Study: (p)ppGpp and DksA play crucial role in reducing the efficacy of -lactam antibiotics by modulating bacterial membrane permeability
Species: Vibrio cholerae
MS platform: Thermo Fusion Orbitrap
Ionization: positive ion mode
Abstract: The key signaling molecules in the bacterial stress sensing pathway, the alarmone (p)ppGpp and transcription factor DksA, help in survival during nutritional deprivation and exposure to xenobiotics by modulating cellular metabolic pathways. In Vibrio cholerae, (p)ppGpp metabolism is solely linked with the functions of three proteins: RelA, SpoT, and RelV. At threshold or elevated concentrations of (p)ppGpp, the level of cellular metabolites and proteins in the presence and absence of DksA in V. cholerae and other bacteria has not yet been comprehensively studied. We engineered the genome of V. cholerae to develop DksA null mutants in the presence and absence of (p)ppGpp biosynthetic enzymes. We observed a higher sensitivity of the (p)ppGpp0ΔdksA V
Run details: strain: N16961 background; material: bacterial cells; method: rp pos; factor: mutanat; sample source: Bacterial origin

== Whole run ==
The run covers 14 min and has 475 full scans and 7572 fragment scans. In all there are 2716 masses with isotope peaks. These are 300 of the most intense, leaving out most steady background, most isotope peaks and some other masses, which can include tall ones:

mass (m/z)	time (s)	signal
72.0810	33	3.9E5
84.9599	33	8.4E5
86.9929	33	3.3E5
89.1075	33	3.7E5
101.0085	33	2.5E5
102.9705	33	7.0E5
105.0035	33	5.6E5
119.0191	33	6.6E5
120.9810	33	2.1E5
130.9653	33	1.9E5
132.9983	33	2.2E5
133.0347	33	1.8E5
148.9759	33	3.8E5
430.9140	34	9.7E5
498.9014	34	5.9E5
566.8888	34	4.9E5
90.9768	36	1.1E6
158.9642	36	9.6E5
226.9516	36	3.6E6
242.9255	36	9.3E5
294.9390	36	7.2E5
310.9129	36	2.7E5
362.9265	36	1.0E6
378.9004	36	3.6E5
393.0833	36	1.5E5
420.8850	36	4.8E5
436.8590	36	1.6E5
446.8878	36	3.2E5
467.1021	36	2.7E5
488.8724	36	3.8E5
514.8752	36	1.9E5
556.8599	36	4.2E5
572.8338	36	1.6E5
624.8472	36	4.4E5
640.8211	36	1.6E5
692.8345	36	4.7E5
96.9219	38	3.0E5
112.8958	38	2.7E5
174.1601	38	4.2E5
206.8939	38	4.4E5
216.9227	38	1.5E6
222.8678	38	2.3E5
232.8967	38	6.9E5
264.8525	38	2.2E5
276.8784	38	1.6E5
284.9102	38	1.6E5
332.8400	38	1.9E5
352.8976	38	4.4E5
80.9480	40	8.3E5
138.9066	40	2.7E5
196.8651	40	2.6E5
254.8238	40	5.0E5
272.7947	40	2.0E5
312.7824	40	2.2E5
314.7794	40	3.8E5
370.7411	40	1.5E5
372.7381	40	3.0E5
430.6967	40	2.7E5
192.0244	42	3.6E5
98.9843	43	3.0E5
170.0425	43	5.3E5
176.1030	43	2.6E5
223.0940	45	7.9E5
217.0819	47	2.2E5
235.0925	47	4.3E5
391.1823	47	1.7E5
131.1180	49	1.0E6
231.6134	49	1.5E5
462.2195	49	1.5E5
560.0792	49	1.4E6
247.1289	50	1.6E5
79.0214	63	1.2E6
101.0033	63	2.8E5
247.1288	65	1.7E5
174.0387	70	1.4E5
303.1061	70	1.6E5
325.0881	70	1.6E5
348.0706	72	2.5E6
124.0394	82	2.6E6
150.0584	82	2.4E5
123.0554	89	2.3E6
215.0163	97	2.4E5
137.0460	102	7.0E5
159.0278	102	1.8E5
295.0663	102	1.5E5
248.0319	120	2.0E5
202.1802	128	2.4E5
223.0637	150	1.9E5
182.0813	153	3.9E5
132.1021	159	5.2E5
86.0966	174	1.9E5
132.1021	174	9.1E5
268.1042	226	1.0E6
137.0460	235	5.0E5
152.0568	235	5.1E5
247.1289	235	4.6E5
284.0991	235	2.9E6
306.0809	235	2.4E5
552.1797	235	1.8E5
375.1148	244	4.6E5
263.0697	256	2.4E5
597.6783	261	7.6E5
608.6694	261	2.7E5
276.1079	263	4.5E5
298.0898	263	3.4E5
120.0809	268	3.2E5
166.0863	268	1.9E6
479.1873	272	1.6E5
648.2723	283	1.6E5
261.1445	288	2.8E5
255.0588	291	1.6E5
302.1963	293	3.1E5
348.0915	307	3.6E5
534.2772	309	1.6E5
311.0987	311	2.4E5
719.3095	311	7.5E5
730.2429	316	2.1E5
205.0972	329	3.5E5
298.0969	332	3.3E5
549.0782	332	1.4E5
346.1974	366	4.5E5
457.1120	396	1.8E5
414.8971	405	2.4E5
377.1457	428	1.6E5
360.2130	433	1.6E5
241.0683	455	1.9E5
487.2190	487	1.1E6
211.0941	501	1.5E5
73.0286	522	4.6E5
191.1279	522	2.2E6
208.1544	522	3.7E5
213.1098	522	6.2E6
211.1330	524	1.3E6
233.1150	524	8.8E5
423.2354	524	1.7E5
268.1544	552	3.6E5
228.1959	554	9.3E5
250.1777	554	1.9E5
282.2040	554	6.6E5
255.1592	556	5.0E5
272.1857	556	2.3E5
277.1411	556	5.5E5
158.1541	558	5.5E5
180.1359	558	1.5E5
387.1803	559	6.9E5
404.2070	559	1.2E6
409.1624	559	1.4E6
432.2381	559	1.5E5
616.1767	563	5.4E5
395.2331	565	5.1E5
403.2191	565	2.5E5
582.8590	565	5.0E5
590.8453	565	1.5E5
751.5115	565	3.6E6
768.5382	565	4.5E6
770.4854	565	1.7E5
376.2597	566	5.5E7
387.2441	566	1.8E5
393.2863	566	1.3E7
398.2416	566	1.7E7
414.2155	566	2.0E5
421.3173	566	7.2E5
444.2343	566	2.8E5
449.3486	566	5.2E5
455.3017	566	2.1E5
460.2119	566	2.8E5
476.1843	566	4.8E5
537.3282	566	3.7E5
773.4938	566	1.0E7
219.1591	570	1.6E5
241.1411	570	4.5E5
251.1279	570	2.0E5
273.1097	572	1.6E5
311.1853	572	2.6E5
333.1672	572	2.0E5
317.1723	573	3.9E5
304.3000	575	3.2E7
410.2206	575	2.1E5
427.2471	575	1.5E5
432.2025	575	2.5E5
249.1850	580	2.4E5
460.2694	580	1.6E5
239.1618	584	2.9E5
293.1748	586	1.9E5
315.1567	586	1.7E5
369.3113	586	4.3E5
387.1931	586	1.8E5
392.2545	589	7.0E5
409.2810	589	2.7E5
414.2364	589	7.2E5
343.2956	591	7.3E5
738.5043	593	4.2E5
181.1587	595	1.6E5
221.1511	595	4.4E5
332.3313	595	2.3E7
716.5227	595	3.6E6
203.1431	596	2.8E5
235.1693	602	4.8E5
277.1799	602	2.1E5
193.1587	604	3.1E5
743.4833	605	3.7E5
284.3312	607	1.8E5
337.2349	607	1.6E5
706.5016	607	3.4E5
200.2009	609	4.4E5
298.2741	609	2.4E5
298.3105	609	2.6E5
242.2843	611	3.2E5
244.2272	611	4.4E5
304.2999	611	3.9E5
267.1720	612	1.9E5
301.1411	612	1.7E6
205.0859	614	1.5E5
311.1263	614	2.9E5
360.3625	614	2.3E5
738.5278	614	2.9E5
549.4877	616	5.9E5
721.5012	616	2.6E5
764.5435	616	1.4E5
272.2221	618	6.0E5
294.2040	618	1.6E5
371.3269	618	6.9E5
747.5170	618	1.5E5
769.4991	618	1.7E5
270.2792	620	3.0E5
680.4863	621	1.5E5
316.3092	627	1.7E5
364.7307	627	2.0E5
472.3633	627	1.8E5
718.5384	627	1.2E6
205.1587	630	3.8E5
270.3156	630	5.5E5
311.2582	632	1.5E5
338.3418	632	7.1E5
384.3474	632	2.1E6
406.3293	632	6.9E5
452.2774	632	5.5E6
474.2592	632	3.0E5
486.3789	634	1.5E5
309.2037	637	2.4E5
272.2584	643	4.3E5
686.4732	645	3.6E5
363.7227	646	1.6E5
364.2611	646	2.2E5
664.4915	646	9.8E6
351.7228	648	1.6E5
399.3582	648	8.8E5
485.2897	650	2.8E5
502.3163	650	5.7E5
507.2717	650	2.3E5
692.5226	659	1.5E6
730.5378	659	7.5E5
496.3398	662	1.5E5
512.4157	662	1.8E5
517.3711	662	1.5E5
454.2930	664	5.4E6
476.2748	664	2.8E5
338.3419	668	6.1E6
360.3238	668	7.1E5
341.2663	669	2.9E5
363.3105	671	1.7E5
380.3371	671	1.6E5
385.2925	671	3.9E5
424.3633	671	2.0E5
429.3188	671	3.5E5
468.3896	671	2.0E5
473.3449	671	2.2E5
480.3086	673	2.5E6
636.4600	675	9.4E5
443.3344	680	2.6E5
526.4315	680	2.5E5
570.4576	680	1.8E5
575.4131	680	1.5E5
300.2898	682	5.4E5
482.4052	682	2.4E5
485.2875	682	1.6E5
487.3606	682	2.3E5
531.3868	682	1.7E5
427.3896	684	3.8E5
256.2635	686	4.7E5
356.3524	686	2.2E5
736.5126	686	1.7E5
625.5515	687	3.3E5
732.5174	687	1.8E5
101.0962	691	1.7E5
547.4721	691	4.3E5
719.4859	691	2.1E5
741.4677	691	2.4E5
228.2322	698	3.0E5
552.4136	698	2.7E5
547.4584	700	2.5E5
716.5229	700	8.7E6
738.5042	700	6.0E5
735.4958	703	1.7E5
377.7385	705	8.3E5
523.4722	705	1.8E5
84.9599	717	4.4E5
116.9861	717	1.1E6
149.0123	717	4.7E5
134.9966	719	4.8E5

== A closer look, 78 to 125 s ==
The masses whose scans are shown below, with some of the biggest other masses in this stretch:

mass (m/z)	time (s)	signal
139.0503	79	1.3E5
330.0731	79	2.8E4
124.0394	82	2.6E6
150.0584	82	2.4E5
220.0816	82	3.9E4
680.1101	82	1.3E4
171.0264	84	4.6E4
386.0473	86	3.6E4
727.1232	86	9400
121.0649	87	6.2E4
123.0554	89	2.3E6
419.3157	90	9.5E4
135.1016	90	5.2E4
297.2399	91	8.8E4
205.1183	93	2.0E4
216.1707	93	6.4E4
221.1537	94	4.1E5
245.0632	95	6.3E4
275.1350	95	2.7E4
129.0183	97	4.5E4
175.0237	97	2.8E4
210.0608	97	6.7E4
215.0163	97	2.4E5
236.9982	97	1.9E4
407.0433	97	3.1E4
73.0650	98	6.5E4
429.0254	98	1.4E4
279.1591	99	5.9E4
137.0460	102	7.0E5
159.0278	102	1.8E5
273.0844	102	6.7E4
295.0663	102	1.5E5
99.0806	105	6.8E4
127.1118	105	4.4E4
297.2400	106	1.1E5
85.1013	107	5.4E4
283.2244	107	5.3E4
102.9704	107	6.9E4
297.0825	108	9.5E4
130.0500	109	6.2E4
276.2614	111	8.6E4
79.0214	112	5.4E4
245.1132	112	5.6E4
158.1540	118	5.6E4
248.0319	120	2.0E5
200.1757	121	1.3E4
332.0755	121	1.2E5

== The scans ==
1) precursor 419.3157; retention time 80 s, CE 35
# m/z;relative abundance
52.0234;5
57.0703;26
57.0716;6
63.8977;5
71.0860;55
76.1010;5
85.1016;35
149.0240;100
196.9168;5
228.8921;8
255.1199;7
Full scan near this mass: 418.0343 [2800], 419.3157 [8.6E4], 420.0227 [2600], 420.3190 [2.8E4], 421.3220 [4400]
Candidate ion formulas, none certain: C26H43O4+, score 0.84. The first would be C26H42O4 as [M+H]+. Under C26H43O4+: fragment formulas: 149.0240 C8H5O3+, 85.1016 C6H13+, 71.0860 C5H11+, 57.0703 C4H9+. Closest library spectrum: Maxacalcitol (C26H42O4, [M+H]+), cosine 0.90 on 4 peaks; too weak to name it.

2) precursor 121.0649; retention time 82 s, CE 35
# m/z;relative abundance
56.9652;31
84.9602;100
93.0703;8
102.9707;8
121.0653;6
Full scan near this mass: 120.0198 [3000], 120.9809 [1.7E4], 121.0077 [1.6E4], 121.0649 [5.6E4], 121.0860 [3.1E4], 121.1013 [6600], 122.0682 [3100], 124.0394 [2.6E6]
Ion formula C8H9O+; adduct and structure open. May be an in-source fragment. Some main peaks are unassigned, so the spectrum may be mixed. The spectrum may be mixed.

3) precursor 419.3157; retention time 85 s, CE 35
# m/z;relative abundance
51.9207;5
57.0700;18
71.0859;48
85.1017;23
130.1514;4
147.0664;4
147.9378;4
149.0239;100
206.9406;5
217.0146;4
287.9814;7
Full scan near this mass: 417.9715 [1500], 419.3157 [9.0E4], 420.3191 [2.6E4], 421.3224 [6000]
Best formula C26H42O4 as [M+H]+; not identified further.
Peak assignments:
- 149.0239: C8H5O3+
- 147.0664: C6H11O4+
- 85.1017: C6H13+
- 71.0859: C5H11+
- 57.0700: C4H9+

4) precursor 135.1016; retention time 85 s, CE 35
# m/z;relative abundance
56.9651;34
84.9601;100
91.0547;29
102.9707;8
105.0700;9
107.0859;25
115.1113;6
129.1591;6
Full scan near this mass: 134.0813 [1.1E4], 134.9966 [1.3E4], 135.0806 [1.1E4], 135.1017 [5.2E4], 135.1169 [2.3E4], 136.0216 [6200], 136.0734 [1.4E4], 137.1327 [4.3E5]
Tentative composition C6H15O3+. Some main peaks are unassigned, so the spectrum may be mixed. The spectrum may be mixed.

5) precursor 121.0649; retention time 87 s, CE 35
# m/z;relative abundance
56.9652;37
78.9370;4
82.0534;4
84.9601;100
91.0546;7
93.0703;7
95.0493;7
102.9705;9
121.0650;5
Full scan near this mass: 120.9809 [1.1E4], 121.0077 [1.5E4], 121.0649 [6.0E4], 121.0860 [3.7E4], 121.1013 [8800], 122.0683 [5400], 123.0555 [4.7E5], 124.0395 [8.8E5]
Tentative composition C8H9O+. The call may need more than this one scan. Some main peaks are unassigned, so the spectrum may be mixed. The spectrum may be mixed.

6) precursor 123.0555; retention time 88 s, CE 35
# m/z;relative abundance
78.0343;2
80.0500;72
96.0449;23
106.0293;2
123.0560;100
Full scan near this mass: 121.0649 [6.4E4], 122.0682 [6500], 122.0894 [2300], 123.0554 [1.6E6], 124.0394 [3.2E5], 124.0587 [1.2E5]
Likely Nicotinamide, NC(=O)c1cccnc1 (C6H6N2O, [M+H]+). Estimated probability 0.89. Likely class: Pyridines and derivatives.
Candidates for C6H6N2O [M+H]+, with the chance of each:
- Nicotinamide, NC(=O)c1cccnc1: 0.89
- none of these: 0.11
Peak assignments:
- 123.0560: C6H7N2O+ (precursor)
- 96.0449: C5H6NO+ loss of HCN
- 80.0500: C5H6N+ loss of HNCO

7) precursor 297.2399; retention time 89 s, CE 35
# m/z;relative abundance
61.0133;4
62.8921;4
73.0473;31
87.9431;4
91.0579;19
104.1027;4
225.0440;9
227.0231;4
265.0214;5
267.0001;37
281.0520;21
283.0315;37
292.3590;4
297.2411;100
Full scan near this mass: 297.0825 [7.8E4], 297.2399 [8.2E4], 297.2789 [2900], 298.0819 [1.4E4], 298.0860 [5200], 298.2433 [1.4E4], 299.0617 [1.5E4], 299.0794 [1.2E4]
Ion formula C16H34NaO3+; adduct and structure open. This ion alone may not settle the call. Some main peaks are unassigned, so the spectrum may be mixed.

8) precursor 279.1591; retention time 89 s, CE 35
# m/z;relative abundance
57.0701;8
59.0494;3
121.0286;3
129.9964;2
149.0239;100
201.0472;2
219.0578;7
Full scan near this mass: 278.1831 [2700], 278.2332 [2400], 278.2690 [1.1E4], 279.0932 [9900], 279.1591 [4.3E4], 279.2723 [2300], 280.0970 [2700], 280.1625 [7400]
[M+H]+ of C16H22O4; probably Dibutyl phthalate, CCCCOC(=O)c1ccccc1C(=O)OCCCC or a near isomer. Estimated probability 0.82. Likely class: Benzene and substituted derivatives.
Peak assignments:
- 149.0239: C8H5O3+ loss of C8H18O
- 57.0701: C4H9+

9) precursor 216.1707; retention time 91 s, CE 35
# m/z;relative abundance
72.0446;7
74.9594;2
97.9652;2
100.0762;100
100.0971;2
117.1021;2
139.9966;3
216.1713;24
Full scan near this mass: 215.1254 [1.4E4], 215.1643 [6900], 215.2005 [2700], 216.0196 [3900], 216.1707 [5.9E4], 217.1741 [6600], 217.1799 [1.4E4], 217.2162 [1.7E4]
Ion formula C10H22N3O2+; adduct and structure open. Estimated probability 1.00.
Peak assignments:
- 216.1713: C10H22N3O2+ (precursor)
- 100.0762: C5H10NO+ loss of C5H12N2O
- 72.0446: C3H6NO+ loss of C7H16N2O

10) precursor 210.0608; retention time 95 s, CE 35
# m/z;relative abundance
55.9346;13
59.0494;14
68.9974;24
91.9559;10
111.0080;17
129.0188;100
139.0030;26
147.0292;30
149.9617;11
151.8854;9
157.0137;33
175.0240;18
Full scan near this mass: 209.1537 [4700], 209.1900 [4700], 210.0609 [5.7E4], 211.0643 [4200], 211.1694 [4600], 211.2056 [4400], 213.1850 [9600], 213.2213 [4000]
Likely Citric acid, O=C(O)CC(O)(CC(=O)O)C(=O)O (C6H8O7, [M+NH4]+). Estimated probability 0.81. Likely class: Carboxylic acids and derivatives.
Candidates for C6H8O7 [M+NH4]+, with the chance of each:
- Citric acid, O=C(O)CC(O)(CC(=O)O)C(=O)O: 0.81
- none of these: 0.19
Peak assignments:
- 175.0240: C6H7O6+ loss of H2O + NH3
- 157.0137: C6H5O5+ loss of 2 H2O + NH3
- 147.0292: C5H7O5+ loss of CH5NO2
- 129.0188: C5H5O4+
- 111.0080: C5H3O3+
- 68.9974: C3HO2+
- 59.0494: C3H7O+ loss of C3H5NO6

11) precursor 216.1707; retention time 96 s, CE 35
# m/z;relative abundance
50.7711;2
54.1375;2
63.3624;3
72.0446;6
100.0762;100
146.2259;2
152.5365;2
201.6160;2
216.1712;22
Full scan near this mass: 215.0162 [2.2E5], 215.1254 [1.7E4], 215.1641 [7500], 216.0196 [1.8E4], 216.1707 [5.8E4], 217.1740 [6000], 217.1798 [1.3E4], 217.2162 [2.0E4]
Ion formula C10H22N3O2+; adduct and structure open. Estimated probability 1.00.
Peak assignments:
- 216.1712: C10H22N3O2+ (precursor)
- 100.0762: C5H10NO+ loss of C5H12N2O
- 72.0446: C3H6NO+ loss of C7H16N2O

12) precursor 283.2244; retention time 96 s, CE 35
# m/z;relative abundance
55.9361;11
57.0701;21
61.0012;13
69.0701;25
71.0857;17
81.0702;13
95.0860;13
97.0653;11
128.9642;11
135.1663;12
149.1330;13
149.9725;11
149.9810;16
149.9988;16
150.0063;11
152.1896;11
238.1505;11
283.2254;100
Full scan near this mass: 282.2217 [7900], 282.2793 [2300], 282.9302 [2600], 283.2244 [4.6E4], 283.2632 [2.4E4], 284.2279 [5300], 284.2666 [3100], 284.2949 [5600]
Ion formula C15H32NaO3+; adduct and structure open. This ion alone may not settle the call.

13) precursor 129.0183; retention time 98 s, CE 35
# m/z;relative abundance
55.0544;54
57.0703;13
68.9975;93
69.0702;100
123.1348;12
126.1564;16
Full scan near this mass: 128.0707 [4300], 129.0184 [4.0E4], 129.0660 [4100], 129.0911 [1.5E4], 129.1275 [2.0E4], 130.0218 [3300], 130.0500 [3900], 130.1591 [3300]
Appears at about the same time as scan 10, which has this ion among its fragments, so it may be a piece broken off in the ion source. From this scan alone: Ion formula C5H5O4+; adduct and structure open. May be an in-source fragment. Some main peaks are unassigned, so the spectrum may be mixed. The spectrum may be mixed.

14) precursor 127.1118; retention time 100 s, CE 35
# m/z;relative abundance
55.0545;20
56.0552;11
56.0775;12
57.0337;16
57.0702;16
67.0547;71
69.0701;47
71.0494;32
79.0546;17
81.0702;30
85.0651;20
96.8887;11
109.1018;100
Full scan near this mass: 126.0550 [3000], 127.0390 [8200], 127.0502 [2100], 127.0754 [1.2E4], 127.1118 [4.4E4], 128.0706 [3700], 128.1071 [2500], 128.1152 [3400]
Ion formula C8H15O+; adduct and structure open. Estimated probability 1.00.
Peak assignments:
- 109.1018: C8H13+ loss of H2O
- 85.0651: C5H9O+ loss of C3H6
- 81.0702: C6H9+ loss of C2H6O
- 79.0546: C6H7+
- 71.0494: C4H7O+ loss of C4H8
- 69.0701: C5H9+ loss of C3H6O
- 67.0547: C5H7+ loss of C3H8O
- 57.0702: C4H9+ loss of C4H6O
- 57.0337: C3H5O+ loss of C5H10
- 55.0545: C4H7+ loss of C4H8O

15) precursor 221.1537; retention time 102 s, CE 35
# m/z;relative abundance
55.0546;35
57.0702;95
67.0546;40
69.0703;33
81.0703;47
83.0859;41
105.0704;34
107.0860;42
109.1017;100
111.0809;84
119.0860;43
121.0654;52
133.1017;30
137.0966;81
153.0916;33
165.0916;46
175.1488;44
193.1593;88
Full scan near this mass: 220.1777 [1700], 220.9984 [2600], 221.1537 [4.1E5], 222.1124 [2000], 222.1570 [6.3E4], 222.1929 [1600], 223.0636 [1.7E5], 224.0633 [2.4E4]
Ion formula C14H21O2+; adduct and structure open. Estimated probability 1.00.
Peak assignments:
- 193.1593: C13H21O+ loss of CO
- 175.1488: C13H19+ loss of CH2O2
- 165.0916: C10H13O2+ loss of C4H8
- 153.0916: C9H13O2+ loss of C5H8
- 137.0966: C9H13O+ loss of C5H8O
- 133.1017: C10H13+ loss of C4H8O2
- 121.0654: C8H9O+ loss of C6H12O
- 119.0860: C9H11+ loss of C5H10O2
- 111.0809: C7H11O+ loss of C7H10O
- 109.1017: C8H13+ loss of C6H8O2
- 107.0860: C8H11+ loss of C6H10O2
- 105.0704: C8H9+ loss of C6H12O2
- 83.0859: C6H11+ loss of C8H10O2
- 81.0703: C6H9+ loss of C8H12O2
- 69.0703: C5H9+ loss of C9H12O2
- 67.0546: C5H7+ loss of C9H14O2
- 57.0702: C4H9+ loss of C10H12O2
- 55.0546: C4H7+ loss of C10H14O2

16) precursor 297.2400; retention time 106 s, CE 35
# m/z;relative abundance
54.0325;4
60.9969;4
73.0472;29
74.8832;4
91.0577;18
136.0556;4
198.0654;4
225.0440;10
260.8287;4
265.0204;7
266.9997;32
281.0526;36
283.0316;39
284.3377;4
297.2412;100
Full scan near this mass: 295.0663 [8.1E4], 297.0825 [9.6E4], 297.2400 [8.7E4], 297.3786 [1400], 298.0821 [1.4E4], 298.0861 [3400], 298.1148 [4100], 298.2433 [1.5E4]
Ion formula C16H34NaO3+; adduct and structure open. This ion alone may not settle the call. Some main peaks are unassigned, so the spectrum may be mixed. The spectrum may be mixed.

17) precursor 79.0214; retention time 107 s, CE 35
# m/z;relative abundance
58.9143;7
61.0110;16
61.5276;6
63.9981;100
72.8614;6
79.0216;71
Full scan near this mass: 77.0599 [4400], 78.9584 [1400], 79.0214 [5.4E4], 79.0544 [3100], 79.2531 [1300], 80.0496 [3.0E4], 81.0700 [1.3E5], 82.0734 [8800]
Tentatively Dimethyl sulfoxide, C[S+](C)[O-] or a related isomer (C2H6OS, [M+H]+). Estimated probability 0.52.
Candidates for C2H6OS [M+H]+, with the chance of each:
- Dimethyl sulfoxide, C[S+](C)[O-]: 0.48
- 2-Mercaptoethanol, OCCS: 0.17
- 1-sulfanylethanol, CC(O)S: 0.04
- none of these: 0.31
Peak assignments:
- 79.0216: C2H7OS+ (precursor)
- 61.0110: C2H5S+ loss of H2O

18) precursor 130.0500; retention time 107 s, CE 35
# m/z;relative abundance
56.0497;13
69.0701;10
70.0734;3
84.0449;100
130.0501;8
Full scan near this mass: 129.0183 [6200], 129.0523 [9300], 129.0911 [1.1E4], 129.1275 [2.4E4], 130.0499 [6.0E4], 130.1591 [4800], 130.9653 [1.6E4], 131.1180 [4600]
C5H8NO3+; most likely C5H7NO3 as [M+H]+. No structure assigned. Estimated probability 0.77.
Candidates for C5H7NO3 [M+H]+, with the chance of each:
- Pyroglutamic acid, O=C1CCC(C(=O)O)N1: 0.34
- 4-Oxoproline, O=C1CNC(C(=O)O)C1: 0.06
- 3-methyl-4-oxoazetidine-2-carboxylic acid, CC1C(=O)NC1C(=O)O: 0.05
- none of these: 0.55
Peak assignments:
- 130.0501: C5H8NO3+ (precursor)
- 84.0449: C4H6NO+ loss of CH2O2
- 56.0497: C3H6N+ loss of C2H2O3

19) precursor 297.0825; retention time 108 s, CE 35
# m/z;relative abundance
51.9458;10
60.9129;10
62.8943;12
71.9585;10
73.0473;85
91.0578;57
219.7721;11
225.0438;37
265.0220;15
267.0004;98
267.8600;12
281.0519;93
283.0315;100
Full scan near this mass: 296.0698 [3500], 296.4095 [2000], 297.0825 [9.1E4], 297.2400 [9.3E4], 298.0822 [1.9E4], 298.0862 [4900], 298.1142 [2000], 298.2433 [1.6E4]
Probably not a sample metabolite as such: iron adduct ion, FeC10H25O4S+. Estimated probability 0.68. The spectrum may be mixed.

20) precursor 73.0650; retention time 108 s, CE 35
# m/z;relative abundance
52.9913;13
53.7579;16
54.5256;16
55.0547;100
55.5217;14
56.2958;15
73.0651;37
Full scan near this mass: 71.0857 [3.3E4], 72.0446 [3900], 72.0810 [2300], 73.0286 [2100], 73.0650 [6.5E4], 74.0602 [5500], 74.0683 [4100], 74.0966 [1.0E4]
Ion formula C4H9O+; adduct and structure open. A better scan would help confirm this. Estimated probability 0.98.
Candidates for C4H8O [M+H]+, with the chance of each:
- 2-methylpropanal, CC(C)C=O: 0.13
- Butanone, CCC(C)=O: 0.07
- Butanal, CCCC=O: 0.04
- none of these: 0.76
Peak assignments:
- 73.0651: C4H9O+ (precursor)
- 55.0547: C4H7+ loss of H2O

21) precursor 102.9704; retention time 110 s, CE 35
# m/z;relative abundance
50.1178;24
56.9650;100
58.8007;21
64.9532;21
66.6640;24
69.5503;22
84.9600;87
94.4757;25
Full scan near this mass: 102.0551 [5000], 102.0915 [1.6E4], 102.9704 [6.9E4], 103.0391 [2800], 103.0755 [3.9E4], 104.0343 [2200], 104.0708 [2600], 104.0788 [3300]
Likely inorganic or metal-containing ion. A better scan would help confirm this. Estimated probability 0.78.

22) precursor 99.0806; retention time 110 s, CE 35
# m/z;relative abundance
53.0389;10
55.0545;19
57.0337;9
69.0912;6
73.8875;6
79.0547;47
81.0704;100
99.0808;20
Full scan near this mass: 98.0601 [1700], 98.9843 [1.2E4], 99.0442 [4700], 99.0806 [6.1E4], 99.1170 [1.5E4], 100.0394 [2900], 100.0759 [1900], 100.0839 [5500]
C6H11O+; most likely C6H10O as [M+H]+. No structure assigned. Estimated probability 0.78.
Candidates for C6H10O [M+H]+, with the chance of each:
- Cyclohexanone, O=C1CCCCC1: 0.21
- 3-methylcyclopentanone, CC1CCC(=O)C1: 0.08
- 4-hexen-3-one, CC=CC(=O)CC: 0.07
- none of these: 0.64
Peak assignments:
- 99.0808: C6H11O+ (precursor)
- 81.0704: C6H9+ loss of H2O
- 57.0337: C3H5O+ loss of C3H6
- 55.0545: C4H7+ loss of C2H4O
- 53.0389: C4H5+ loss of C2H6O

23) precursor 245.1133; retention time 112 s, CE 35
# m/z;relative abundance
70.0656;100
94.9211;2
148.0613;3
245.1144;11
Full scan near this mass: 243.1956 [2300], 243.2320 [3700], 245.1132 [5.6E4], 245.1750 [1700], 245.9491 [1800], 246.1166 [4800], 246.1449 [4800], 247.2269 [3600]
Tentative composition C10H17N2O5+. Estimated probability 0.71.
Candidates for C10H16N2O5 [M+H]+, with the chance of each:
- Prolylglutamic acid, O=C(O)CCC(NC(=O)C1CCCN1)C(=O)O: 0.43
- none of these: 0.57
Peak assignments:
- 245.1144: C10H17N2O5+ (precursor)
- 70.0656: C4H8N+ loss of C6H9NO5

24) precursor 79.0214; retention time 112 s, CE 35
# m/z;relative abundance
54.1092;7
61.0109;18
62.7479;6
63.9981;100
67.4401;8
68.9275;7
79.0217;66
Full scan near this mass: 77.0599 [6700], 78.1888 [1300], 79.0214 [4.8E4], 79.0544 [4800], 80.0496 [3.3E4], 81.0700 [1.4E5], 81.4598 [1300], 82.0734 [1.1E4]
C2H7OS+; most likely C2H6OS as [M+H]+. No structure assigned. Estimated probability 0.77.
Candidates for C2H6OS [M+H]+, with the chance of each:
- Dimethyl sulfoxide, C[S+](C)[O-]: 0.38
- 2-Mercaptoethanol, OCCS: 0.10
- 1-sulfanylethanol, CC(O)S: 0.04
- none of these: 0.48
Peak assignments:
- 79.0217: C2H7OS+ (precursor)
- 61.0109: C2H5S+ loss of H2O

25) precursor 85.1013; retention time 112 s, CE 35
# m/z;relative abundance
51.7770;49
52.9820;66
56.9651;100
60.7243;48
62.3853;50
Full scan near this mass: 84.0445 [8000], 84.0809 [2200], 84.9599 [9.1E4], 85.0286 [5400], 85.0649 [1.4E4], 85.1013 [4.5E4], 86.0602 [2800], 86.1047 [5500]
Tentative composition C6H13+. A better scan would help confirm this. Some main peaks are unassigned, so the spectrum may be mixed. The spectrum may be mixed.

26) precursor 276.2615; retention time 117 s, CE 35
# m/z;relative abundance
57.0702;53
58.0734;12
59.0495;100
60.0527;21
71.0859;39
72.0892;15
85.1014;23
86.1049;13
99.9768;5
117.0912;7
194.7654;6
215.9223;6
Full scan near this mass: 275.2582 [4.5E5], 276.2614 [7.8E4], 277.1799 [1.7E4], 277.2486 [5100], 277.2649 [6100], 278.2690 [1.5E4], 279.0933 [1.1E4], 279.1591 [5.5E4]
C16H35O3+; most likely C16H34O3 as [M+H]+. No structure assigned. What was isolated is the M+1 isotope of that ion. Estimated probability 0.92.

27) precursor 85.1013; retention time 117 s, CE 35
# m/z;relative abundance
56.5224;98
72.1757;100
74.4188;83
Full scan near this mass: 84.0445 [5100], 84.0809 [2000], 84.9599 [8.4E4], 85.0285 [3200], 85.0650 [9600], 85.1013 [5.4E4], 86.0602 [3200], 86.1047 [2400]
Tentative composition C6H13+. A better scan would help confirm this. Some main peaks are unassigned, so the spectrum may be mixed. The spectrum may be mixed.

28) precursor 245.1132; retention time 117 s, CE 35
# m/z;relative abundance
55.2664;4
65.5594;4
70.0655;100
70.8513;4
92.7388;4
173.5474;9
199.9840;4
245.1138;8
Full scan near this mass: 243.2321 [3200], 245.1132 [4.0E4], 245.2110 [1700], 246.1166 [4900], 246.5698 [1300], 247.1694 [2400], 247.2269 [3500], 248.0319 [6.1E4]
Tentative composition C10H17N2O5+. A better scan would help confirm this. Estimated probability 0.81.
Candidates for C10H16N2O5 [M+H]+, with the chance of each:
- Prolylglutamic acid, O=C(O)CCC(NC(=O)C1CCCN1)C(=O)O: 0.26
- none of these: 0.74
Peak assignments:
- 245.1138: C10H17N2O5+ (precursor)
- 70.0655: C4H8N+ loss of C6H9NO5

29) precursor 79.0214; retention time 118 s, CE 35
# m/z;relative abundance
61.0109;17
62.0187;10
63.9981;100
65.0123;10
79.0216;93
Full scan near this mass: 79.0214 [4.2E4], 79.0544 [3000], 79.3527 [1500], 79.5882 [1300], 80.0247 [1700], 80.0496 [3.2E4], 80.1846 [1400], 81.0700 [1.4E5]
Best structure, with high confidence: Dimethyl sulfoxide, C[S+](C)[O-] (C2H6OS, [M+H]+). Estimated probability 0.90.
Candidates for C2H6OS [M+H]+, with the chance of each:
- Dimethyl sulfoxide, C[S+](C)[O-]: 0.90
- none of these: 0.10
Peak assignments:
- 79.0216: C2H7OS+ (precursor)
- 61.0109: C2H5S+ loss of H2O

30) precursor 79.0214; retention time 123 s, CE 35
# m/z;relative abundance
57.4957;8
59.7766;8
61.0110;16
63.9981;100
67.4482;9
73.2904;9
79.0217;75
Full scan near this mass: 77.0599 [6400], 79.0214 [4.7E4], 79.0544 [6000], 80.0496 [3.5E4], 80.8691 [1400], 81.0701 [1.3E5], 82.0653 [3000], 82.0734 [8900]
Best structure, with high confidence: Dimethyl sulfoxide, C[S+](C)[O-] (C2H6OS, [M+H]+). Estimated probability 0.90.
Candidates for C2H6OS [M+H]+, with the chance of each:
- Dimethyl sulfoxide, C[S+](C)[O-]: 0.90
- none of these: 0.10
Peak assignments:
- 79.0217: C2H7OS+ (precursor)
- 61.0110: C2H5S+ loss of H2O

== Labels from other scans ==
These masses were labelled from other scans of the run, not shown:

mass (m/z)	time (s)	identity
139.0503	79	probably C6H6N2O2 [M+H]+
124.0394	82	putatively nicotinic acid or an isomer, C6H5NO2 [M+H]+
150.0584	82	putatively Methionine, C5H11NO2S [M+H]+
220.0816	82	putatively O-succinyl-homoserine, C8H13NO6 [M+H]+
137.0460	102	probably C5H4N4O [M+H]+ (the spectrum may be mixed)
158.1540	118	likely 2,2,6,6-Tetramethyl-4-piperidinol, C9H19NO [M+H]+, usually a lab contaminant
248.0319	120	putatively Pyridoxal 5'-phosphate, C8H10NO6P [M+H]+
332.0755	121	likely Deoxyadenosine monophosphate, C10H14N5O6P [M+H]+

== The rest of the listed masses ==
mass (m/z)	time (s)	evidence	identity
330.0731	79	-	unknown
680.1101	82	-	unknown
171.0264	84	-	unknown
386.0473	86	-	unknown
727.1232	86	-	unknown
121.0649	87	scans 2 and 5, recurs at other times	probably C8H9O+ (the spectrum may be mixed) (perhaps background, or a peak's tail)
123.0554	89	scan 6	likely Nicotinamide, C6H6N2O [M+H]+
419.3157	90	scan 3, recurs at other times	probably C26H42O4 [M+H]+ (perhaps background, or a peak's tail)
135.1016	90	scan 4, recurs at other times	tentatively C6H15O3+ (the spectrum may be mixed) (perhaps background, or a peak's tail)
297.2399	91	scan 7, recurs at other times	probably C16H34NaO3+ (the spectrum may be mixed) (perhaps background, or a peak's tail)
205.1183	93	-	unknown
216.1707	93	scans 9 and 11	C10H22N3O2+
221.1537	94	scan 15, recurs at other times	C14H21O2+ (perhaps background, or a peak's tail)
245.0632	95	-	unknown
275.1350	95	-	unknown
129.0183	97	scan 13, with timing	C5H5O4+, probably an in-source fragment of the molecule that gives 210.0608 (likely Citric acid)
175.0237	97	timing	probably an in-source fragment of the molecule that gives 210.0608 (likely Citric acid)
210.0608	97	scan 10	likely Citric acid, C6H8O7 [M+NH4]+
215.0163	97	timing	probably [M+Na]+ of the molecule that gives 210.0608 (likely Citric acid)
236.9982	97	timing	probably [M+2Na-H]+ of the molecule that gives 210.0608 (likely Citric acid)
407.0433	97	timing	probably [2M+Na]+ of the molecule that gives 210.0608 (likely Citric acid)
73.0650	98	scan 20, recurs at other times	probably C4H9O+ (perhaps background, or a peak's tail)
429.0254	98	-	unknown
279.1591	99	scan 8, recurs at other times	likely Dibutyl phthalate or an isomer, C16H22O4 [M+H]+, usually a lab contaminant (perhaps background, or a peak's tail)
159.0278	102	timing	probably [M+Na]+ of the molecule that gives 137.0460 (C5H4N4O)
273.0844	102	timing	probably [2M+H]+ of the molecule that gives 137.0460 (C5H4N4O)
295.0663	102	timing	probably [2M+Na]+ of the molecule that gives 137.0460 (C5H4N4O)
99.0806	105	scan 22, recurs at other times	probably C6H10O [M+H]+ (perhaps background, or a peak's tail)
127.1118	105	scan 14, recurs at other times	C8H15O+ (perhaps background, or a peak's tail)
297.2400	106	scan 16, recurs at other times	probably C16H34NaO3+ (the spectrum may be mixed) (perhaps background, or a peak's tail)
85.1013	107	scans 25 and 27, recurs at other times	tentatively C6H13+ (the spectrum may be mixed) (perhaps background, or a peak's tail)
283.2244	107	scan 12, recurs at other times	probably C15H32NaO3+ (perhaps background, or a peak's tail)
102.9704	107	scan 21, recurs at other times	probably an inorganic or metal-containing ion (perhaps background, or a peak's tail)
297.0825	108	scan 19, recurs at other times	probably an iron adduct ion (perhaps background, or a peak's tail)
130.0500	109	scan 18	probably C5H7NO3 [M+H]+
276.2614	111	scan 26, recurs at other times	perhaps an isotope peak of C16H35O3+ (perhaps background, or a peak's tail)
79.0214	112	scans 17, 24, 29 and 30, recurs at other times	Dimethyl sulfoxide, C2H6OS [M+H]+, usually a lab contaminant (perhaps background, or a peak's tail)
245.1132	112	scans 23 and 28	tentatively C10H17N2O5+
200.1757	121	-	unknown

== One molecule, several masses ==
- At 97 s, 6 masses probably come from one molecule, likely Citric acid (C6H8O7): 210.0608 [M+NH4]+, 215.0163 [M+Na]+, 236.9982 [M+2Na-H]+, 407.0433 [2M+Na]+, 129.0183 fragment and 175.0237 fragment.
- At 102 s, 4 masses probably come from one molecule, C5H4N4O: 137.0460 [M+H]+, 159.0278 [M+Na]+, 273.0844 [2M+H]+ and 295.0663 [2M+Na]+.